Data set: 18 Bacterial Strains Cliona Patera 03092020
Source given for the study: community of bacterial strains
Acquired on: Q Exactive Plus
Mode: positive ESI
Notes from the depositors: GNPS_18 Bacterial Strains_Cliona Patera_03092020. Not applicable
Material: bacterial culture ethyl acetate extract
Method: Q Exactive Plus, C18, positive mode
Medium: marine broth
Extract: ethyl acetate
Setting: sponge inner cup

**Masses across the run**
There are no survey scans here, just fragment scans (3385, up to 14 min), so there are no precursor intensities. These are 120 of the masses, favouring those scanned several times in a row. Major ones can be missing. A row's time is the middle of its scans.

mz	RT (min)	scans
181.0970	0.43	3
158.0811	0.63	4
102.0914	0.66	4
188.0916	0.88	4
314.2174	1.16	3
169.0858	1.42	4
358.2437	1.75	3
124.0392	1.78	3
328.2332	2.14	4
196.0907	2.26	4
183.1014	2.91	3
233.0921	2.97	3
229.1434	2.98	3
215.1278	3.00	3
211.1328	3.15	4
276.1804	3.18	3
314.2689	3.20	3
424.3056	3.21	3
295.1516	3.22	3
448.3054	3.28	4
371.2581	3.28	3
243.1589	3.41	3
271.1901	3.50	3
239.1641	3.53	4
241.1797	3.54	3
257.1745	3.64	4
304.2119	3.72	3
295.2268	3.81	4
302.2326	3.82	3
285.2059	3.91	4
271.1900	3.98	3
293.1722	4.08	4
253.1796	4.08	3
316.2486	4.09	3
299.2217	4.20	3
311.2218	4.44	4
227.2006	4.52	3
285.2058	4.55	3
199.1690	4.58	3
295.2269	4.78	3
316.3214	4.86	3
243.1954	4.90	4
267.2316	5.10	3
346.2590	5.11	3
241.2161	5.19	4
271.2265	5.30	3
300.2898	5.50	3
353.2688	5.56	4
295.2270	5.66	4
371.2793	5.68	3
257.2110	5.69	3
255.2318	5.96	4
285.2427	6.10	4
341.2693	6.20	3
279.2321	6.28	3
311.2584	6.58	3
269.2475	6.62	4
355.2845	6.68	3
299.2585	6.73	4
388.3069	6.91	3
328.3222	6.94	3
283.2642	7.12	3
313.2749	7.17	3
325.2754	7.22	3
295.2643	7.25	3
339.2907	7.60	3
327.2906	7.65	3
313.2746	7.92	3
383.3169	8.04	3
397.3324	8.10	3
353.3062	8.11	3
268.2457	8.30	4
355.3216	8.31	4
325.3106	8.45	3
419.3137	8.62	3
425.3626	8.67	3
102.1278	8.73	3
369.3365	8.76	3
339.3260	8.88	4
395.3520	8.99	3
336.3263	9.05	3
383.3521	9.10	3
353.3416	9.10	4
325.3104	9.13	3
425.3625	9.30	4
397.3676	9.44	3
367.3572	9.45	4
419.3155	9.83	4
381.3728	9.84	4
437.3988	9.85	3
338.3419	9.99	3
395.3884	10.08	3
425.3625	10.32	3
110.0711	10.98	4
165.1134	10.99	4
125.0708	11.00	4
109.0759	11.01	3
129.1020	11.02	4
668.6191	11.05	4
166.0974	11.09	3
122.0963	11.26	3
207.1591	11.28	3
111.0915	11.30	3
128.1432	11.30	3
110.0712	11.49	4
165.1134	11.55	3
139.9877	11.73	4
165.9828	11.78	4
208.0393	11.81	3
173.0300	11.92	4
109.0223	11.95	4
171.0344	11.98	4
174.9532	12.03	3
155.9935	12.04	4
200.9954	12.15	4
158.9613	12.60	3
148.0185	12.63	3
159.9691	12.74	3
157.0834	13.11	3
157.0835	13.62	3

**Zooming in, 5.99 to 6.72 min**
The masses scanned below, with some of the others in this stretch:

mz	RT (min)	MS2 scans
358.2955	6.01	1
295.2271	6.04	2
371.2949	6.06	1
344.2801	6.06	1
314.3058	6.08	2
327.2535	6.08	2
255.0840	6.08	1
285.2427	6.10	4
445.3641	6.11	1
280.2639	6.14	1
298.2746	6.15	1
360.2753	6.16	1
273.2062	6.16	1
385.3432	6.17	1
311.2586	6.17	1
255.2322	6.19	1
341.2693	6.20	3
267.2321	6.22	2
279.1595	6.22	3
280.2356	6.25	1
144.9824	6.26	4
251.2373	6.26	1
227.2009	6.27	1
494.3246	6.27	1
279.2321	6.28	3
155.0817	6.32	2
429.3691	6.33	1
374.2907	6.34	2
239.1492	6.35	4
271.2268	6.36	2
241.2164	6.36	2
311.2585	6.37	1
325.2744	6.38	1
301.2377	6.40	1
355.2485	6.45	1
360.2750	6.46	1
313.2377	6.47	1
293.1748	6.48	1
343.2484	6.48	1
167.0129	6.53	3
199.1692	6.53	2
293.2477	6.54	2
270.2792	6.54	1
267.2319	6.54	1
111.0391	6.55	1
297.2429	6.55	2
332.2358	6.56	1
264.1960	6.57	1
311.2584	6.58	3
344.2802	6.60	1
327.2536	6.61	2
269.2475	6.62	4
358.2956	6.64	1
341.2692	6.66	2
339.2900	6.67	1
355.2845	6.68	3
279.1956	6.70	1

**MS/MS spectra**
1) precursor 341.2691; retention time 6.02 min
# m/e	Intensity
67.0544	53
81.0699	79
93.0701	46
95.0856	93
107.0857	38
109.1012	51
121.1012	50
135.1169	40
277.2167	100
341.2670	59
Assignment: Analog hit: FA 18:1;O2 | [M+H-H2O]+ | delta +44.0262 | +C2H4O. That gives C20H37O4+. The scaffold is a hypothesis.
Peak formulas, by exact mass:
- 67.0544 = C5H7+
- 81.0699 = C6H9+
- 93.0701 = C7H9+
- 95.0856 = C7H11+
- 107.0857 = C8H11+
- 109.1012 = C8H13+
- 135.1169 = C10H15+
- 341.2670 = C20H37O4+ precursor

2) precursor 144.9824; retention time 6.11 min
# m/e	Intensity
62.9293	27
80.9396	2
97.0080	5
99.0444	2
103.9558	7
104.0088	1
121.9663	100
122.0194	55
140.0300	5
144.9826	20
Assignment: Likely inorganic or metal-containing ion. This scan alone may not settle the call. (p = 0.78)

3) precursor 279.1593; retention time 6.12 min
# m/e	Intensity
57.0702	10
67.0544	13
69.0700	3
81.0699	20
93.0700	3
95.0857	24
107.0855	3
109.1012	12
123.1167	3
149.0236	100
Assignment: C16H22O4, [M+H]+: Dibutyl phthalate or an isomer (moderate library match). CCCCOC(=O)c1ccccc1C(=O)OCCCC. Class: Benzene and substituted derivatives.
Peak formulas, by exact mass:
- 57.0702 = C4H9+
- 67.0544 = C5H7+
- 69.0700 = C5H9+
- 81.0699 = C6H9+
- 95.0857 = C7H11+
- 109.1012 = C8H13+
- 123.1167 = C9H15+
- 149.0236 = C8H5O3+

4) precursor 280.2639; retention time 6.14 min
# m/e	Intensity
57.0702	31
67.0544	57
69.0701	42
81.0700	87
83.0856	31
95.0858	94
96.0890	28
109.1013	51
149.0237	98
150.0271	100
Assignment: The ion is C18H34NO+. (p = 0.97).
Peak formulas, by exact mass:
- 57.0702 = C4H9+
- 67.0544 = C5H7+
- 69.0701 = C5H9+
- 81.0700 = C6H9+
- 83.0856 = C6H11+
- 95.0858 = C7H11+
- 109.1013 = C8H13+

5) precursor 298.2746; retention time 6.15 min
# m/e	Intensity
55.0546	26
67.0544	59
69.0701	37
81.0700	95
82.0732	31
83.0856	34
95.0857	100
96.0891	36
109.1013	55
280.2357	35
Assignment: The ion is C18H36NO2+. (p = 1.00).
Peak formulas, by exact mass:
- 55.0546 = C4H7+
- 67.0544 = C5H7+
- 69.0701 = C5H9+
- 81.0700 = C6H9+
- 83.0856 = C6H11+
- 95.0857 = C7H11+
- 109.1013 = C8H13+

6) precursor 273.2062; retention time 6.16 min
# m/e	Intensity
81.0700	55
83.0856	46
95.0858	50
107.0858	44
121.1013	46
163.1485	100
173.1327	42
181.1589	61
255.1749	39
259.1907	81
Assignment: Ion C15H29O4+, likely [M+H]+ of C15H28O4; structure open. (p = 0.97). Class: Fatty Acyls.
Peak formulas, by exact mass:
- 81.0700 = C6H9+
- 83.0856 = C6H11+
- 95.0858 = C7H11+
- 107.0858 = C8H11+
- 163.1485 = C12H19+
- 173.1327 = C13H17+
- 181.1589 = C12H21O+ (loss of C3H8O3)
- 259.1907 = C14H27O4+ (loss of CH2)
Structure candidates for C15H28O4 [M+H]+, most likely first:
- Dimethyl brassylate, COC(=O)CCCCCCCCCCCC(=O)OC, p=0.15
- not listed, p=0.85

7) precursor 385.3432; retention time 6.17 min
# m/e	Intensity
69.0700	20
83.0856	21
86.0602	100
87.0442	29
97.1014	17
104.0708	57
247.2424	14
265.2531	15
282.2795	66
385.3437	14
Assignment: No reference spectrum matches. Ranked ion formulas (unconfirmed): C22H45N2O3+, score 0.54. The first would be C22H44N2O3 as [M+H]+. Under C22H45N2O3+: fragment formulas: 282.2795 C18H36NO+, 265.2531 C18H33O+, 104.0708 C4H10NO2+, 97.1014 C7H13+, 87.0442 C4H7O2+, 86.0602 C4H8NO+, 83.0856 C6H11+, 69.0700 C5H9+.

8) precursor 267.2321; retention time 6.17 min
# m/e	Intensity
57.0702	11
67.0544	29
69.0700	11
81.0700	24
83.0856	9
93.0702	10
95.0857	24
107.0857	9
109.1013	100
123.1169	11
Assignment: The ion is C17H31O2+. (p = 1.00).
Peak formulas, by exact mass:
- 57.0702 = C4H9+
- 67.0544 = C5H7+
- 69.0700 = C5H9+
- 81.0700 = C6H9+
- 83.0856 = C6H11+
- 93.0702 = C7H9+
- 95.0857 = C7H11+
- 107.0857 = C8H11+
- 109.1013 = C8H13+
- 123.1169 = C9H15+

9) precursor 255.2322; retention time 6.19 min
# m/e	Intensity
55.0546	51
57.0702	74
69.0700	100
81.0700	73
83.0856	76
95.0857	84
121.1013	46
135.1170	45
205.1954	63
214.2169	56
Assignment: The ion is C16H31O2+. (p = 1.00). Class: Fatty Acyls.
Peak formulas, by exact mass:
- 55.0546 = C4H7+
- 57.0702 = C4H9+
- 69.0700 = C5H9+
- 81.0700 = C6H9+
- 83.0856 = C6H11+
- 95.0857 = C7H11+
- 135.1170 = C10H15+
- 205.1954 = C15H25+

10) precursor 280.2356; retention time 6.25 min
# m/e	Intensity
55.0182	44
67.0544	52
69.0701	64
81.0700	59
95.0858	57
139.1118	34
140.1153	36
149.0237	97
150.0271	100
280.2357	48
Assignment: The ion is C18H31O2+. (p = 0.96) Class: Fatty Acyls. The selected precursor is its M+1 isotope peak.

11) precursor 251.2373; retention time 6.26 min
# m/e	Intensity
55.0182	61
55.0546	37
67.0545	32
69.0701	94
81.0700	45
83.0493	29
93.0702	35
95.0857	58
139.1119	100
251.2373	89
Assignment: The ion is C17H31O+. (p = 0.99).
Peak formulas, by exact mass:
- 55.0182 = C3H3O+
- 55.0546 = C4H7+
- 67.0545 = C5H7+
- 69.0701 = C5H9+
- 81.0700 = C6H9+
- 83.0493 = C5H7O+
- 93.0702 = C7H9+
- 95.0857 = C7H11+
- 139.1119 = C9H15O+
- 251.2373 = C17H31O+ precursor

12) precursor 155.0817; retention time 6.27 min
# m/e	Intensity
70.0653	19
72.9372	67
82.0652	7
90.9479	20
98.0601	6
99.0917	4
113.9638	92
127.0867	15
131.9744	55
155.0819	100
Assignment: The ion is C7H11N2O2+. Some main peaks are unassigned, so the spectrum may be mixed.

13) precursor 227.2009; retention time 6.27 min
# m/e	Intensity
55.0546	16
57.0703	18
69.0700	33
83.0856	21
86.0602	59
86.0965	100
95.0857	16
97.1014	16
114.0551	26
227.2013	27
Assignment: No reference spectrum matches. No confident formula. Small ions: 97.1014 C7H13+, 95.0857 C7H11+, 83.0856 C6H11+, 69.0700 C5H9+, 57.0703 C4H9+, 55.0546 C4H7+.

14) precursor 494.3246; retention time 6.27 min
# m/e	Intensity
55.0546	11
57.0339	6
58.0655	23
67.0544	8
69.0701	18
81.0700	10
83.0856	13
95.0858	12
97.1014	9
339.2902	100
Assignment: Ion C24H49NO7P+, likely [M+H]+ of C24H48NO7P; structure open. (p = 0.95). Class: Glycerophospholipids.
Peak formulas, by exact mass:
- 55.0546 = C4H7+
- 57.0339 = C3H5O+
- 58.0655 = C3H8N+
- 67.0544 = C5H7+
- 69.0701 = C5H9+
- 81.0700 = C6H9+
- 83.0856 = C6H11+
- 95.0858 = C7H11+
- 97.1014 = C7H13+
- 339.2902 = C21H39O3+
Structure candidates for C24H48NO7P [M+H]+, most likely first:
- CCCCCCCCC=CCCCCCCCC(=O)OCC(O)COP(=O)(O)OCCNC (in silico), p=0.12
- not listed, p=0.88

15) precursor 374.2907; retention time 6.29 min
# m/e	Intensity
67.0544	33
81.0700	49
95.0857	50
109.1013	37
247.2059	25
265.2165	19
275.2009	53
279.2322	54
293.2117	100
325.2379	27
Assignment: Ion C20H40NO5+, likely [M+NH4]+ of C20H36O5; structure open. (p = 0.97).
Peak formulas, by exact mass:
- 67.0544 = C5H7+
- 81.0700 = C6H9+
- 95.0857 = C7H11+
- 109.1013 = C8H13+
- 247.2059 = C17H27O+
- 265.2165 = C17H29O2+
- 275.2009 = C18H27O2+
- 279.2322 = C18H31O2+
- 293.2117 = C18H29O3+
- 325.2379 = C19H33O4+

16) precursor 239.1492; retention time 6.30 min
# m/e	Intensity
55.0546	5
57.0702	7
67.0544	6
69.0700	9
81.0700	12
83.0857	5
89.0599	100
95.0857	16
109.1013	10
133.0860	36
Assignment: [M+H]+ of C10H22O6, probably pentaethylene glycol, OCCOCCOCCOCCOCCO. (p = 0.85). Class: Organooxygen compounds.
Peak formulas, by exact mass:
- 55.0546 = C4H7+
- 57.0702 = C4H9+
- 67.0544 = C5H7+
- 69.0700 = C5H9+
- 81.0700 = C6H9+
- 83.0857 = C6H11+
- 89.0599 = C4H9O2+ (piece *CCOCCO)
- 95.0857 = C7H11+
- 109.1013 = C8H13+
- 133.0860 = C6H13O3+ (piece *CCOCCOCCO)
Structure candidates for C10H22O6 [M+H]+, most likely first:
- pentaethylene glycol, OCCOCCOCCOCCOCCO, p=0.85
- not listed, p=0.15

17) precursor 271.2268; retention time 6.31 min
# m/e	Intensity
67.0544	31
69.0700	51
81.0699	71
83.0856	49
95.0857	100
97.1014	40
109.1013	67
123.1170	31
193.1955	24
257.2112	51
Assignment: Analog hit: MG 18:1 | [M+H-H2O]+ | delta -68.0626 | -C5H8. Ion formula C16H31O3+. The link is tentative.
Peak formulas, by exact mass:
- 67.0544 = C5H7+
- 69.0700 = C5H9+
- 81.0699 = C6H9+
- 83.0856 = C6H11+
- 95.0857 = C7H11+
- 97.1014 = C7H13+
- 109.1013 = C8H13+
- 123.1170 = C9H15+

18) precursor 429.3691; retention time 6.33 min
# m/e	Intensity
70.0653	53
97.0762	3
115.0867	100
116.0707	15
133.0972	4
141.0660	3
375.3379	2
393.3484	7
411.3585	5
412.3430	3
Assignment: Ion C24H49N2O4+, likely [M+H]+ of C24H48N2O4; structure open. (p = 0.99). Class: Carboxylic acids and derivatives.
Peak formulas, by exact mass:
- 70.0653 = C4H8N+
- 115.0867 = C5H11N2O+
- 116.0707 = C5H10NO2+
- 393.3484 = C24H45N2O2+ (loss of 2 H2O)
- 411.3585 = C24H47N2O3+ (loss of H2O)
Structure candidates for C24H48N2O4 [M+H]+, most likely first:
- CCCCCCCCCCCCCCCCC(O)CC(=O)NC(CCCN)C(=O)O (in silico), p=0.21
- not listed, p=0.79

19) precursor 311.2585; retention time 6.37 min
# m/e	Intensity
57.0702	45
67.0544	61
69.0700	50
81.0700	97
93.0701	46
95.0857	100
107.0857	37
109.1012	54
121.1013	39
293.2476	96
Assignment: The ion is C19H35O3+. (p = 1.00).
Peak formulas, by exact mass:
- 57.0702 = C4H9+
- 67.0544 = C5H7+
- 69.0700 = C5H9+
- 81.0700 = C6H9+
- 93.0701 = C7H9+
- 95.0857 = C7H11+
- 107.0857 = C8H11+
- 109.1012 = C8H13+
- 293.2476 = C19H33O2+ (loss of H2O)

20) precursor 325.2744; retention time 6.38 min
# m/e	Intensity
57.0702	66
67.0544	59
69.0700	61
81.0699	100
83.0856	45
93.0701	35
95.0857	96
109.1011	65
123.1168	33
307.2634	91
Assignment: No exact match. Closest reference: FA 18:1 ([M+H]+ 283.2632), shifted by +42.0106 (+C2H2O). Formula C20H36O3, [M+H]+. Treat the relationship as a lead only.
Peak formulas, by exact mass:
- 57.0702 = C4H9+
- 67.0544 = C5H7+
- 69.0700 = C5H9+
- 81.0699 = C6H9+
- 83.0856 = C6H11+
- 93.0701 = C7H9+
- 95.0857 = C7H11+
- 109.1011 = C8H13+
- 123.1168 = C9H15+
- 307.2634 = C20H35O2+ (loss of H2O)

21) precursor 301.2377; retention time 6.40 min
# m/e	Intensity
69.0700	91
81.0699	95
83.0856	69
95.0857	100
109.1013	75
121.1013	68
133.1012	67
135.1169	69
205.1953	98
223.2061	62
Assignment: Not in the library, but it fragments like MG 16:1 offset by -28.0313 = -C2H4. Formula C17H32O4, [M+H]+. Likely change: C2H4 fewer (chain two carbons shorter). The formula is firmer than the structure.
Peak formulas, by exact mass:
- 69.0700 = C5H9+
- 81.0699 = C6H9+
- 83.0856 = C6H11+
- 95.0857 = C7H11+
- 109.1013 = C8H13+
- 133.1012 = C10H13+
- 135.1169 = C10H15+

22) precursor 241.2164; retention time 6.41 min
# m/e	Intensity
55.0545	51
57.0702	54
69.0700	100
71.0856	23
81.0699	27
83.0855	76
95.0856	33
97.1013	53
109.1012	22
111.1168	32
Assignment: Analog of FA 14:1; mass difference +14.0157, +CH2. So [M+H]+ of C15H28O2. Most simply one more CH2 (methylated form or homolog), position undetermined.
Peak formulas, by exact mass:
- 55.0545 = C4H7+
- 57.0702 = C4H9+
- 69.0700 = C5H9+
- 71.0856 = C5H11+
- 81.0699 = C6H9+
- 83.0855 = C6H11+
- 95.0856 = C7H11+
- 97.1013 = C7H13+
- 109.1012 = C8H13+
- 111.1168 = C8H15+

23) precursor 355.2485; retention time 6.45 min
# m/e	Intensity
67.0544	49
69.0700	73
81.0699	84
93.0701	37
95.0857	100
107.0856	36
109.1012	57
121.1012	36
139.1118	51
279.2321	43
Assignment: C20H34O5, [M+H]+: Dihydropertusaric acid or an isomer (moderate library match). CC(=O)CCCCCCCCCCCCC1OC(=O)C(C)C1C(=O)O The spectrum does not place double bonds or branches. Compound class: Organoheterocyclic compounds > Lactones.
Peak formulas, by exact mass:
- 67.0544 = C5H7+
- 69.0700 = C5H9+
- 81.0699 = C6H9+
- 93.0701 = C7H9+
- 95.0857 = C7H11+
- 107.0856 = C8H11+
- 109.1012 = C8H13+

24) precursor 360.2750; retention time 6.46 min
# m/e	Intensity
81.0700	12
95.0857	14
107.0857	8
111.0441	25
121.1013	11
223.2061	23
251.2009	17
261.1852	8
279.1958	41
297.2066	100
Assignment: Ion C19H38NO5+, likely [M+NH4]+ of C19H34O5; structure open. (p = 0.94).
Peak formulas, by exact mass:
- 81.0700 = C6H9+
- 95.0857 = C7H11+
- 107.0857 = C8H11+
- 111.0441 = C6H7O2+
- 223.2061 = C15H27O+
- 251.2009 = C16H27O2+
- 261.1852 = C17H25O2+
- 279.1958 = C17H27O3+
- 297.2066 = C17H29O4+

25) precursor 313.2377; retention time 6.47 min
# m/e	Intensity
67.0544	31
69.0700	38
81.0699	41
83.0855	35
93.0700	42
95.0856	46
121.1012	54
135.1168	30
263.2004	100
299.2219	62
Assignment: Level 3: related to the [M+H]+ ion of Acaranoic acid, CCCCCCCCCCC1CC(C(=O)O)C(C)C(=O)O1, with +CH2 (+14.0157 Da). Likely C18H32O4, observed as [M+H]+. Treat the relationship as a lead only.
Peak formulas, by exact mass:
- 67.0544 = C5H7+
- 69.0700 = C5H9+
- 81.0699 = C6H9+
- 83.0855 = C6H11+
- 93.0700 = C7H9+
- 95.0856 = C7H11+
- 135.1168 = C10H15+
- 263.2004 = C17H27O2+

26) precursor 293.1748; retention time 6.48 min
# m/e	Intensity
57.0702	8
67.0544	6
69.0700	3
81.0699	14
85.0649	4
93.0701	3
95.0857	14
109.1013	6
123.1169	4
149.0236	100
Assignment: Ion C17H25O4+, likely [M+H]+ of C17H24O4; structure open. (p = 0.99). Class: Benzene and substituted derivatives.
Peak formulas, by exact mass:
- 57.0702 = C4H9+
- 67.0544 = C5H7+
- 81.0699 = C6H9+
- 85.0649 = C5H9O+
- 95.0857 = C7H11+
- 109.1013 = C8H13+
- 149.0236 = C8H5O3+

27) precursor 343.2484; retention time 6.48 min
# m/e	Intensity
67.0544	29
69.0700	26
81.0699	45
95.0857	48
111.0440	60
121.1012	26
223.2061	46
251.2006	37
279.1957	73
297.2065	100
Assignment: Appears at about the same time as scan 24, and the two masses fit one molecule, C19H34O5, as [M+NH4]+ there and [M+H]+ here. So this ion is probably C19H35O5+.
Peak formulas, by exact mass:
- 67.0544 = C5H7+
- 69.0700 = C5H9+
- 81.0699 = C6H9+
- 95.0857 = C7H11+
- 111.0440 = C6H7O2+
- 223.2061 = C15H27O+
- 251.2006 = C16H27O2+ (loss of C3H8O3)
- 279.1957 = C17H27O3+
- 297.2065 = C17H29O4+ (loss of C2H6O)

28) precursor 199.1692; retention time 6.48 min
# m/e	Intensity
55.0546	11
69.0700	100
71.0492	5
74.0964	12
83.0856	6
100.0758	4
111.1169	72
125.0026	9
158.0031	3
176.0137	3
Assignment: Ion C12H23O2+, likely [M+H]+ of C12H22O2; structure open. (p = 0.88).
Peak formulas, by exact mass:
- 55.0546 = C4H7+
- 69.0700 = C5H9+
- 71.0492 = C4H7O+
- 83.0856 = C6H11+
- 111.1169 = C8H15+ (loss of C4H8O2)

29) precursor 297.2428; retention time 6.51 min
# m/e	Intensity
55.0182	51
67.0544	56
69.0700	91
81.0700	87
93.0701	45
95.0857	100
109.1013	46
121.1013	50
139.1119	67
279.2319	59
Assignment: Probably FA 18:2;O, C18H32O3, as [M+H]+. (p = 0.86).
Peak formulas, by exact mass:
- 55.0182 = C3H3O+
- 67.0544 = C5H7+
- 69.0700 = C5H9+
- 81.0700 = C6H9+
- 93.0701 = C7H9+
- 95.0857 = C7H11+
- 109.1013 = C8H13+
- 139.1119 = C9H15O+
- 279.2319 = C18H31O2+ (loss of H2O)

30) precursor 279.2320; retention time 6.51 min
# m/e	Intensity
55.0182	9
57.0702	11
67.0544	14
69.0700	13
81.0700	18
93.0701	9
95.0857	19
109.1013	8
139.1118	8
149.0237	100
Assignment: The ion is C18H31O2+. Some main peaks are unassigned, so the spectrum may be mixed.

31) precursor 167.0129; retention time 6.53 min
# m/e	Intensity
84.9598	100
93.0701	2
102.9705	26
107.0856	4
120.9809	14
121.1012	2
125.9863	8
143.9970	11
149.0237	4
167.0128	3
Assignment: Likely inorganic or metal-containing ion. (p = 0.80)

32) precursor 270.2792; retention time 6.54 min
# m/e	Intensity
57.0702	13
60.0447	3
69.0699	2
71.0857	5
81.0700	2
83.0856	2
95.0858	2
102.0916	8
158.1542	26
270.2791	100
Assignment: Ion C17H36NO+, likely [M+H]+ of C17H35NO; structure open. (p = 0.98).
Peak formulas, by exact mass:
- 57.0702 = C4H9+
- 60.0447 = C2H6NO+
- 69.0699 = C5H9+
- 71.0857 = C5H11+
- 81.0700 = C6H9+
- 83.0856 = C6H11+
- 95.0858 = C7H11+
- 102.0916 = C5H12NO+
- 158.1542 = C9H20NO+
- 270.2791 = C17H36NO+ precursor
Structure candidates for C17H35NO [M+H]+, most likely first:
- N-(2-ethylhexyl)-3,5,5-trimethylhexanamide, CCCCC(CC)CNC(=O)CC(C)CC(C)(C)C, p=0.14
- CCCCCCCCNC(=O)CC(C)CC(C)(C)C (in silico), p=0.03
- not listed, p=0.83

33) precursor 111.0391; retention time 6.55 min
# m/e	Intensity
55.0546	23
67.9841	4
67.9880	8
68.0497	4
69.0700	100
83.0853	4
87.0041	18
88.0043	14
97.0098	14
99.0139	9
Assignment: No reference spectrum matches. No confident formula.

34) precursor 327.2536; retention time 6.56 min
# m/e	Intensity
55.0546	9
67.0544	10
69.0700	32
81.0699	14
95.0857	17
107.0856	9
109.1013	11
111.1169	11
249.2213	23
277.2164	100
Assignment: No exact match. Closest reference: FA 18:1;O methyl ester ([M+H-H2O]+ 295.2632), shifted by +31.9898 (+O2). Ion formula C19H35O4+. The scaffold is a hypothesis.
Peak formulas, by exact mass:
- 55.0546 = C4H7+
- 67.0544 = C5H7+
- 69.0700 = C5H9+
- 81.0699 = C6H9+
- 95.0857 = C7H11+
- 107.0856 = C8H11+
- 109.1013 = C8H13+
- 111.1169 = C8H15+
- 277.2164 = C18H29O2+

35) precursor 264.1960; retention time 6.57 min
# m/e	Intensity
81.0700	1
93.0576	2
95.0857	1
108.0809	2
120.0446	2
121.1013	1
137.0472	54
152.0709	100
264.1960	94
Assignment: Ion C16H26NO2+, likely [M+H]+ of C16H25NO2; structure open. (p = 0.99). Class: Benzene and substituted derivatives.
Peak formulas, by exact mass:
- 137.0472 = C7H7NO2+•
- 152.0709 = C8H10NO2+
- 264.1960 = C16H26NO2+ precursor

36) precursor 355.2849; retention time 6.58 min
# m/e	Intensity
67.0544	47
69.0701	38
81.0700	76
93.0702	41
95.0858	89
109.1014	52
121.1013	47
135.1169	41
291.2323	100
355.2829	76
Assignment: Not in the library, but it fragments like MG 18:3 offset by +2.0157 = +H2. That gives C21H38O4 ([M+H]+). Probably two more hydrogens (a reduced form); the site is not known. The formula is firmer than the structure.
Peak formulas, by exact mass:
- 67.0544 = C5H7+
- 69.0701 = C5H9+
- 81.0700 = C6H9+
- 93.0702 = C7H9+
- 95.0858 = C7H11+
- 109.1014 = C8H13+
- 135.1169 = C10H15+
- 355.2829 = C21H39O4+ precursor

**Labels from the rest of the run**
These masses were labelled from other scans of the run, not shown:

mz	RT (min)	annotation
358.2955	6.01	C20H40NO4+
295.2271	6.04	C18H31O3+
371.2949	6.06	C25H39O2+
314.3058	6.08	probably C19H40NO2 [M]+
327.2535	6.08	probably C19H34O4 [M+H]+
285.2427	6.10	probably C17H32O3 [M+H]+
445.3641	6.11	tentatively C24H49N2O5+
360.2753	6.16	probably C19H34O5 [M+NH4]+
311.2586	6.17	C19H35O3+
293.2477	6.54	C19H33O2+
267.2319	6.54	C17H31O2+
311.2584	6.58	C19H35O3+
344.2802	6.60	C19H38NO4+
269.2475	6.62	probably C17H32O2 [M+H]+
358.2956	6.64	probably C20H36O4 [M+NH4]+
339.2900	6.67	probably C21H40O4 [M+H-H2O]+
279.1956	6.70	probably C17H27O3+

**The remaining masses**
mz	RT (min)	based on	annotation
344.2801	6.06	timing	probably [M+NH4]+ of the molecule that gives 327.2535 (C19H34O4)
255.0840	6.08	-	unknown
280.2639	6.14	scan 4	C18H34NO+
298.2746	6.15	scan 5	C18H36NO2+
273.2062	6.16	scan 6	probably C15H28O4 [M+H]+
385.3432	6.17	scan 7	unknown
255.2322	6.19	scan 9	C16H31O2+
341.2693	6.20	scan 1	C20H37O4+
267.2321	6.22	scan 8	C17H31O2+
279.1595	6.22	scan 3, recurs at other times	tentatively Dibutyl phthalate or an isomer, C16H22O4 [M+H]+, usually a lab contaminant (perhaps background, or a peak's tail)
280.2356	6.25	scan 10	perhaps an isotope peak of C18H31O2+
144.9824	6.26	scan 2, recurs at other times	probably an inorganic or metal-containing ion (perhaps background, or a peak's tail)
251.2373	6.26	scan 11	C17H31O+
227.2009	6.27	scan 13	unknown
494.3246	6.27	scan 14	probably C24H48NO7P [M+H]+
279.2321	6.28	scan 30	probably C18H31O2+ (the spectrum may be mixed)
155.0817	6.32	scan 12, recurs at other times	probably C7H11N2O2+ (the spectrum may be mixed) (perhaps background, or a peak's tail)
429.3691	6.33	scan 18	probably C24H48N2O4 [M+H]+
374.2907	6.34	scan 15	probably C20H36O5 [M+NH4]+
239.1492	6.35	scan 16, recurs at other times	likely pentaethylene glycol, C10H22O6 [M+H]+, usually a lab contaminant (perhaps background, or a peak's tail)
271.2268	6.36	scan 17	C16H31O3+
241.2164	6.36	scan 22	probably C15H28O2 [M+H]+
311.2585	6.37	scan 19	C19H35O3+
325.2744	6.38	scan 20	probably C20H36O3 [M+H]+
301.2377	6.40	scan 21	probably C17H32O4 [M+H]+
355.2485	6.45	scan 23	tentatively Dihydropertusaric acid or an isomer, C20H34O5 [M+H]+
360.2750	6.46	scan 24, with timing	probably [M+NH4]+ of the molecule that gives 343.2484 (C19H34O5)
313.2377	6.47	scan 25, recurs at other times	probably C18H32O4 [M+H]+ (perhaps background, or a peak's tail)
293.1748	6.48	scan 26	probably C17H24O4 [M+H]+
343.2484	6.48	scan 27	probably C19H34O5 [M+H]+
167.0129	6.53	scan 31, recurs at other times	probably an inorganic or metal-containing ion (perhaps background, or a peak's tail)
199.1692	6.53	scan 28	probably C12H22O2 [M+H]+
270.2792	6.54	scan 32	probably C17H35NO [M+H]+
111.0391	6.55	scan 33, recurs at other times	unknown (perhaps background, or a peak's tail)
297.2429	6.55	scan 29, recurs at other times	likely FA 18:2;O, C18H32O3 [M+H]+ (perhaps background, or a peak's tail)
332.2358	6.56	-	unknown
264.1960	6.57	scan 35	probably C16H25NO2 [M+H]+
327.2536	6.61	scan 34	C19H35O4+
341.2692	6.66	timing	probably [M+H]+ of the molecule that gives 358.2956 (C20H36O4)
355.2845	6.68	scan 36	probably C21H38O4 [M+H]+

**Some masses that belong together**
- At 6.08 min, 2 masses probably come from one molecule, C19H34O4: 327.2535 [M+H]+ and 344.2801 [M+NH4]+.
- At 6.48 min, 2 masses probably come from one molecule, C19H34O5: 343.2484 [M+H]+ and 360.2750 [M+NH4]+.
- At 6.64 min, 2 masses probably come from one molecule, C20H36O4: 358.2956 [M+NH4]+ and 341.2692 [M+H]+.